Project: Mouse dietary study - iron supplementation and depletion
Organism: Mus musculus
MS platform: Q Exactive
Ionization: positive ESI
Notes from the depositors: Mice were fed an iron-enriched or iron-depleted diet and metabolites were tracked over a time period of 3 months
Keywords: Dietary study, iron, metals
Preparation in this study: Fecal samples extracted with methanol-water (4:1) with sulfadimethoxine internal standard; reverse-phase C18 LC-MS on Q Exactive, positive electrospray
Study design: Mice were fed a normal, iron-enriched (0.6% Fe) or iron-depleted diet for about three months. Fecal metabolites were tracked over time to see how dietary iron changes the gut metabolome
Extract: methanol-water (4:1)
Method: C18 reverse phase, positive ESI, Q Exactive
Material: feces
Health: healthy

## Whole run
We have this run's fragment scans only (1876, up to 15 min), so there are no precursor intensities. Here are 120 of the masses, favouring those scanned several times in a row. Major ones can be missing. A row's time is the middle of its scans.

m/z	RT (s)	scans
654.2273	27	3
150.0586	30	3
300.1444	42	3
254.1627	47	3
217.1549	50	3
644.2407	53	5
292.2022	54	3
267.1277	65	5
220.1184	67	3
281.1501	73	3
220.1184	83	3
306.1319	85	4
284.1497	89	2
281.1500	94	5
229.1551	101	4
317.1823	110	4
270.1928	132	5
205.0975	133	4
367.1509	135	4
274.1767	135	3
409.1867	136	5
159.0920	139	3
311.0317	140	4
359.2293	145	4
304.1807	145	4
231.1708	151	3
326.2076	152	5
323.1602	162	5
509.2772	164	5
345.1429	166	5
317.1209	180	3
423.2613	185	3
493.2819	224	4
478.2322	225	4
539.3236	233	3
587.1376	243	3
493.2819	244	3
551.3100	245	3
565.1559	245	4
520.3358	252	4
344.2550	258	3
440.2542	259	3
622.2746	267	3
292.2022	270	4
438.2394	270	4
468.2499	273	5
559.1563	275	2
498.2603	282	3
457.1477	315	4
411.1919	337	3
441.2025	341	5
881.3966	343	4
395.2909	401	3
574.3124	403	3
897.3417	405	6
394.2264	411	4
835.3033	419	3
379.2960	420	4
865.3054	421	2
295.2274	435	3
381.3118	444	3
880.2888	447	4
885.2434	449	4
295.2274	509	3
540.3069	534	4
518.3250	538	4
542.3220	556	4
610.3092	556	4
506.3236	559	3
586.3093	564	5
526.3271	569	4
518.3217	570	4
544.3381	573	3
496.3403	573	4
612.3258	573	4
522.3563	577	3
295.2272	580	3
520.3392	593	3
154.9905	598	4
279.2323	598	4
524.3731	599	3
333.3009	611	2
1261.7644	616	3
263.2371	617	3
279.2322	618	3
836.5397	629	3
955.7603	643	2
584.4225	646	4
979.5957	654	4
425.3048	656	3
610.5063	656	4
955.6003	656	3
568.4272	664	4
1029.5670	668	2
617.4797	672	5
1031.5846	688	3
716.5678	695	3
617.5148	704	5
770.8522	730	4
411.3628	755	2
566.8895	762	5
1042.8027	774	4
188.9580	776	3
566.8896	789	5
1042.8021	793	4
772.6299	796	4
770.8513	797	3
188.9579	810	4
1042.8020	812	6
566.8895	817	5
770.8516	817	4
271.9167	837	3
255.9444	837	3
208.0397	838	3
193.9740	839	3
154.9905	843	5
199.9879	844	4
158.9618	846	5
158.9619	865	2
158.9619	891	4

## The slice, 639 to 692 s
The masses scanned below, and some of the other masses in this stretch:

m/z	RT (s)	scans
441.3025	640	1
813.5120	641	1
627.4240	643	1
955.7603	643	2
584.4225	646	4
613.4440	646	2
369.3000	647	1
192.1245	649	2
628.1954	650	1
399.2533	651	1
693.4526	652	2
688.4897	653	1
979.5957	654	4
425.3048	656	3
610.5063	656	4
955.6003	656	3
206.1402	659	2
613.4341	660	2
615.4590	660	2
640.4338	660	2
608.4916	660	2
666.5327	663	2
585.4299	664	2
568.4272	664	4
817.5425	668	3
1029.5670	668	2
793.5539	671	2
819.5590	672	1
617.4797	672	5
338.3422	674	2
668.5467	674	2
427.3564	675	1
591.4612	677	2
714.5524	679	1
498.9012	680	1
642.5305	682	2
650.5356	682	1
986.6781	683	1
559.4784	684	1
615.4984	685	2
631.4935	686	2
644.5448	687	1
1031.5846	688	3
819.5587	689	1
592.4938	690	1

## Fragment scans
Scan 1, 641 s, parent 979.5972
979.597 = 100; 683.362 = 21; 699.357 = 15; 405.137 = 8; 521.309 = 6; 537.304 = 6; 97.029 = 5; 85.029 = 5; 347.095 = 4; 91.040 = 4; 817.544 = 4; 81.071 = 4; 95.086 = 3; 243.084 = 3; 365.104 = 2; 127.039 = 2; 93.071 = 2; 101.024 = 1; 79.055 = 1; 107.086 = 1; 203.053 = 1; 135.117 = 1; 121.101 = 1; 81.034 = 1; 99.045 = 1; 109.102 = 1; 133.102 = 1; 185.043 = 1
Losses from the precursor: C6H10O5 to 817.544. Low-mass fragments fit 97.029 C5H5O2+, 95.086 C7H11+, 91.040 C3H7O3+, 85.029 C4H5O2+, 81.071 C6H9+.

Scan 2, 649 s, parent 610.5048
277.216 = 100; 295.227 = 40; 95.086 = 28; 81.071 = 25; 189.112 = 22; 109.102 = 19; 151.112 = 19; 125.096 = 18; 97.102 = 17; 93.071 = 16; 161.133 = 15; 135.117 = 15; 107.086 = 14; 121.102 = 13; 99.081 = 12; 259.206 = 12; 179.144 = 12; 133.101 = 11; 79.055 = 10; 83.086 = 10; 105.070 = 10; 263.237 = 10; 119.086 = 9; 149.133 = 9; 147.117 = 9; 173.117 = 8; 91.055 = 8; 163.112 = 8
Fragment formulas: 295.227 C18H31O3+, 277.216 C18H29O2+, 95.086 C7H11+, 81.071 C6H9+. Ion C36H68NO6+, likely [M+NH4]+ of C36H64O6; structure open. (p = 0.76)

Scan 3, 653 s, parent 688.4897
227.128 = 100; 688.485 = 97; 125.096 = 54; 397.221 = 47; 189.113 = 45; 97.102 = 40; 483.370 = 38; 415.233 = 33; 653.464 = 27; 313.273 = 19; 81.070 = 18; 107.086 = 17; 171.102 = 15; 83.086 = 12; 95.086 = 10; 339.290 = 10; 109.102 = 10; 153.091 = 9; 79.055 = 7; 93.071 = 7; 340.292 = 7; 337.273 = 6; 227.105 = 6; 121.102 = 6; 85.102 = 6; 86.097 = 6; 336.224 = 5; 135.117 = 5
Low-mass fragments fit 171.102 C9H15O3+, 125.096 C8H13O+, 107.086 C8H11+, 97.102 C7H13+, 81.070 C6H9+. Ranked ion formulas (unconfirmed): C39H66N3O7+ 0.25.

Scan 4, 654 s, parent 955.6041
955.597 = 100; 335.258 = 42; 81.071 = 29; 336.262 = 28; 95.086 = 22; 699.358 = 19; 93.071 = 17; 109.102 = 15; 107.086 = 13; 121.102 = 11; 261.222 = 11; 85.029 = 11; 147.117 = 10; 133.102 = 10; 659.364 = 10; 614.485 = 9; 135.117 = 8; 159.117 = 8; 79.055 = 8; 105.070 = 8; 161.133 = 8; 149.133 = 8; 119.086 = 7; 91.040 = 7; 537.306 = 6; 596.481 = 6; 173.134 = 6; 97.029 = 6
Low-mass fragments fit 109.102 C8H13+, 107.086 C8H11+, 95.086 C7H11+, 93.071 C7H9+, 81.071 C6H9+.

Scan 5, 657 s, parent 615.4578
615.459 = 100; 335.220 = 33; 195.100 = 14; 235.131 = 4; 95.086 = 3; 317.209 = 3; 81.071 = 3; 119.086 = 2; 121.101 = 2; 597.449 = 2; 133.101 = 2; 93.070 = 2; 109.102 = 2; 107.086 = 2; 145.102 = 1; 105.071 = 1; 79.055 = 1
Fragments: 335.220 C18H32NaO4+, 195.100 C9H16NaO3+. Ion C36H64NaO6+, likely [M+Na]+ of C36H64O6; structure open. (p = 0.87) Likely class: Fatty Acyls.

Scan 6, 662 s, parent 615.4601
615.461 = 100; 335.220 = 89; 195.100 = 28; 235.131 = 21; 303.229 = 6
Assigned ions: 335.220 C18H32NaO4+, 303.229 C18H32NaO2+, 235.131 C12H20NaO3+, 195.100 C9H16NaO3+. Ion formula probably C36H64NaO6+. (p = 0.74)

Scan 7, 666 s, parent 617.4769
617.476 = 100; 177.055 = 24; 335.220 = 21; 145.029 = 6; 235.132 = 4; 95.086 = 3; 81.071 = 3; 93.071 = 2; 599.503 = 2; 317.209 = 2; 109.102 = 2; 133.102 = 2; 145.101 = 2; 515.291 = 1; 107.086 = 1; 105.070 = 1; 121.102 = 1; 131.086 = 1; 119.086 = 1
Ion formula probably C36H66NaO6+. This scan alone may not settle the call. (p = 0.78)

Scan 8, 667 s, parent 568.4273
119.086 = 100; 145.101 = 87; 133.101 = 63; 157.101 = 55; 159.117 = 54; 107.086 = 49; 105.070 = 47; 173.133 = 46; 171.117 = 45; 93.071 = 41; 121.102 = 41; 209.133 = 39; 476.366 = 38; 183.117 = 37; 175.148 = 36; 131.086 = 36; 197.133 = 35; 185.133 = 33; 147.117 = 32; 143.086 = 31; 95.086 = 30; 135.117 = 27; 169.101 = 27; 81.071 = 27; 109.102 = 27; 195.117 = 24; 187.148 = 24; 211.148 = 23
Low-mass fragments fit 159.117 C12H15+, 157.101 C12H13+, 145.101 C11H13+, 133.101 C10H13+, 119.086 C9H11+. Ranked ion formulas (unconfirmed): C38H54N3O+ 0.31.

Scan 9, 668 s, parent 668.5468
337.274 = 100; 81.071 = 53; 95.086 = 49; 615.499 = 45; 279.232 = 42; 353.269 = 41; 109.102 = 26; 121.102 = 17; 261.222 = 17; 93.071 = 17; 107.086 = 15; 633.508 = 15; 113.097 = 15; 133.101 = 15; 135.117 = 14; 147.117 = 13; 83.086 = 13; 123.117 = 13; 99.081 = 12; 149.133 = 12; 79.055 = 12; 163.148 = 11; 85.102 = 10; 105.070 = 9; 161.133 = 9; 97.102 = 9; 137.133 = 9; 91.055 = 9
Fragments: 615.499 C39H67O5+, 353.269 C21H37O4+, 337.274 C21H37O3+, 279.232 C18H31O2+, 95.086 C7H11+, 81.071 C6H9+. Ion formula probably C39H74NO7+.

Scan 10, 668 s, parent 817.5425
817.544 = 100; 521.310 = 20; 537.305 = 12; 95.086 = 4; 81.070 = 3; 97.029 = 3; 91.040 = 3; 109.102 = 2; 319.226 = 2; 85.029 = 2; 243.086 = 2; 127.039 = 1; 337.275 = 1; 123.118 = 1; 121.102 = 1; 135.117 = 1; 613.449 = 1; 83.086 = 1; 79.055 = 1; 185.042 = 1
Low-mass fragments fit 109.102 C8H13+, 97.029 C5H5O2+, 95.086 C7H11+, 91.040 C3H7O3+, 81.070 C6H9+.

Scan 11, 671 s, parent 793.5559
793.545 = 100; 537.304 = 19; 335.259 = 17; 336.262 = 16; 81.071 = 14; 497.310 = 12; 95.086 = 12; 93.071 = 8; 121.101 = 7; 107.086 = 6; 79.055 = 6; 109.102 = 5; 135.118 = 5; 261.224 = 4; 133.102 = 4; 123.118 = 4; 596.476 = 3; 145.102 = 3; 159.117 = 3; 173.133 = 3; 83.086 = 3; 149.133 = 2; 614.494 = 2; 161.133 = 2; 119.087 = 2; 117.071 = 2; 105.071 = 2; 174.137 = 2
Low-mass fragments fit 121.101 C9H13+, 107.086 C8H11+, 95.086 C7H11+, 93.071 C7H9+, 81.071 C6H9+.

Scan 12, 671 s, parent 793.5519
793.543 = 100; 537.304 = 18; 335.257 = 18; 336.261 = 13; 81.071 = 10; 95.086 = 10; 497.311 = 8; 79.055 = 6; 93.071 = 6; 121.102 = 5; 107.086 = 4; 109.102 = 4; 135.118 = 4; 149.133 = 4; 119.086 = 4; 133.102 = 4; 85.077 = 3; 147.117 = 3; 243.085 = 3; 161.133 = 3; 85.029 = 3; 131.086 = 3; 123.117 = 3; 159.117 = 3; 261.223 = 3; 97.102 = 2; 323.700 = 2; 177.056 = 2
Low-mass fragments fit 121.102 C9H13+, 95.086 C7H11+, 93.071 C7H9+, 81.071 C6H9+, 79.055 C6H7+.

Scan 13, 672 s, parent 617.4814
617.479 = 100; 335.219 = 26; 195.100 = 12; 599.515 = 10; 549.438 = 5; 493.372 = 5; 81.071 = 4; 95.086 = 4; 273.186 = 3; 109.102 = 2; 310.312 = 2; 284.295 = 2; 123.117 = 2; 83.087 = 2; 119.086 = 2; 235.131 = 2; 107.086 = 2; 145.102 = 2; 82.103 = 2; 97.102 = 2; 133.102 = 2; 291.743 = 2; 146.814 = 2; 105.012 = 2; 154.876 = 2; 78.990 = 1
Low-mass fragments fit 123.117 C9H15+, 109.102 C8H13+, 95.086 C7H11+, 83.087 C6H11+, 81.071 C6H9+.

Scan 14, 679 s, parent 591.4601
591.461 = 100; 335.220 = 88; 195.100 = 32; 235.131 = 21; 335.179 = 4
Ranked ion formulas (unconfirmed): C34H64NaO6+ 0.09.

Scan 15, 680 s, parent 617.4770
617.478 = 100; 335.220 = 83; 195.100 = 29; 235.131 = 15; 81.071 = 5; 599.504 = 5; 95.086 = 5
Low-mass fragments fit 95.086 C7H11+, 81.071 C6H9+. Ranked ion formulas (unconfirmed): C36H66NaO6+ 0.14.

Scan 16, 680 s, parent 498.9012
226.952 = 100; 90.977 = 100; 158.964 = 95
Likely salt cluster ion. (p = 0.96)

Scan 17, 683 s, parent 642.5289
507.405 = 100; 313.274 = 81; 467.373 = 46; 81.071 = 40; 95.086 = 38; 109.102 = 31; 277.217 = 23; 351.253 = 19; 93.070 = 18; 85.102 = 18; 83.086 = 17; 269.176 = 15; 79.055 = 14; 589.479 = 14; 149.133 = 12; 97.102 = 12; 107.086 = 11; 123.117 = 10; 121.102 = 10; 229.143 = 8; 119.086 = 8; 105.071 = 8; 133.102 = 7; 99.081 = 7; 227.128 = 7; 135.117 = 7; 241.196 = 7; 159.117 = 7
Peaks explained: 467.373 C28H51O5+, 313.274 C19H37O3+, 95.086 C7H11+, 81.071 C6H9+. Ion formula probably C37H72NO7+. (p = 0.77)

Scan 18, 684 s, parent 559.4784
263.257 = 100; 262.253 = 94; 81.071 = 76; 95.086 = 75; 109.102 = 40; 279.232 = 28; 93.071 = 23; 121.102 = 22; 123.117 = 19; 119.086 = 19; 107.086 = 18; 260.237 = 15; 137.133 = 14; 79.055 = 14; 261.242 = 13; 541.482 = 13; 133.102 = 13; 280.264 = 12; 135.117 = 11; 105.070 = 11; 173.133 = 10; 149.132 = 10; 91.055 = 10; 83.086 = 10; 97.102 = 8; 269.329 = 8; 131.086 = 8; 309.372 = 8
Low-mass fragments fit 121.102 C9H13+, 109.102 C8H13+, 95.086 C7H11+, 93.071 C7H9+, 81.071 C6H9+.

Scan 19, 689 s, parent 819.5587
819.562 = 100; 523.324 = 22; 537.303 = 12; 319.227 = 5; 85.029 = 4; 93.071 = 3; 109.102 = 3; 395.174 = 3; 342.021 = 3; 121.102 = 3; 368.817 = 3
Low-mass fragments fit 121.102 C9H13+, 109.102 C8H13+, 93.071 C7H9+, 85.029 C4H5O2+.

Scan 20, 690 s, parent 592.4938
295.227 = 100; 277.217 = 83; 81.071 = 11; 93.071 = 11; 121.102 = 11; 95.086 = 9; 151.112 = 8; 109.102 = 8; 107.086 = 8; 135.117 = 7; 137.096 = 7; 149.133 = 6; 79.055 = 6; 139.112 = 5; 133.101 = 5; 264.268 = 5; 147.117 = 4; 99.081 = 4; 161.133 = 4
Assigned product ions: 295.227 C18H31O3+, 277.217 C18H29O2+, 121.102 C9H13+, 95.086 C7H11+, 93.071 C7H9+, 81.071 C6H9+. Ion C36H66NO5+, likely [M+NH4]+ of C36H62O5; structure open. (p = 0.85)

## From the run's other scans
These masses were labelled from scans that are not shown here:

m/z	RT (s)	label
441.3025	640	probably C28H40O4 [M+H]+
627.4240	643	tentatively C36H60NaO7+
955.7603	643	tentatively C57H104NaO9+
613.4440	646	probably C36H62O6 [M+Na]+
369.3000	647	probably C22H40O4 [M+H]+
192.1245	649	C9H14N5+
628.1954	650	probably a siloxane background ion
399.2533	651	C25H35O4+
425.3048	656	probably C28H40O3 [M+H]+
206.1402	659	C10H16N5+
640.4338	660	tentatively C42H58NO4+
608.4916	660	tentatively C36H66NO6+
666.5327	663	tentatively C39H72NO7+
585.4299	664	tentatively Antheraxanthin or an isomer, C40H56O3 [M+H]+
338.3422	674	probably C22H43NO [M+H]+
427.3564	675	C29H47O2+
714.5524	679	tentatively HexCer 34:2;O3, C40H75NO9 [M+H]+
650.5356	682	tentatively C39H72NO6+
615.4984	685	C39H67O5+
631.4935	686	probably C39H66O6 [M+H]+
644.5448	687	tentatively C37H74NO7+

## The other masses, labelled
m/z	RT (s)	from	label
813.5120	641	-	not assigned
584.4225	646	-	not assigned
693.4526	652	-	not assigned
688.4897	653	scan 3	not assigned
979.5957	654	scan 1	not assigned
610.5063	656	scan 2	probably C36H64O6 [M+NH4]+
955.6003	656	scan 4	not assigned
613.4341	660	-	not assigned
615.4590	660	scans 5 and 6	probably C36H64O6 [M+Na]+
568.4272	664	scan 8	not assigned
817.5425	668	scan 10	not assigned
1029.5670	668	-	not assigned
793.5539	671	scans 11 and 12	not assigned
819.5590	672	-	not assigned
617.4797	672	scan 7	tentatively C36H66NaO6+
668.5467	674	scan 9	tentatively C39H74NO7+
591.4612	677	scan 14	not assigned
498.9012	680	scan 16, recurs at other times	probably a salt cluster ion (perhaps background, or a peak's tail)
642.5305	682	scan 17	tentatively C37H72NO7+
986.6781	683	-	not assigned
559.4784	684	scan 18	not assigned
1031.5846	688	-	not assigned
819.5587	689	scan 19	not assigned
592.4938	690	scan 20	probably C36H62O5 [M+NH4]+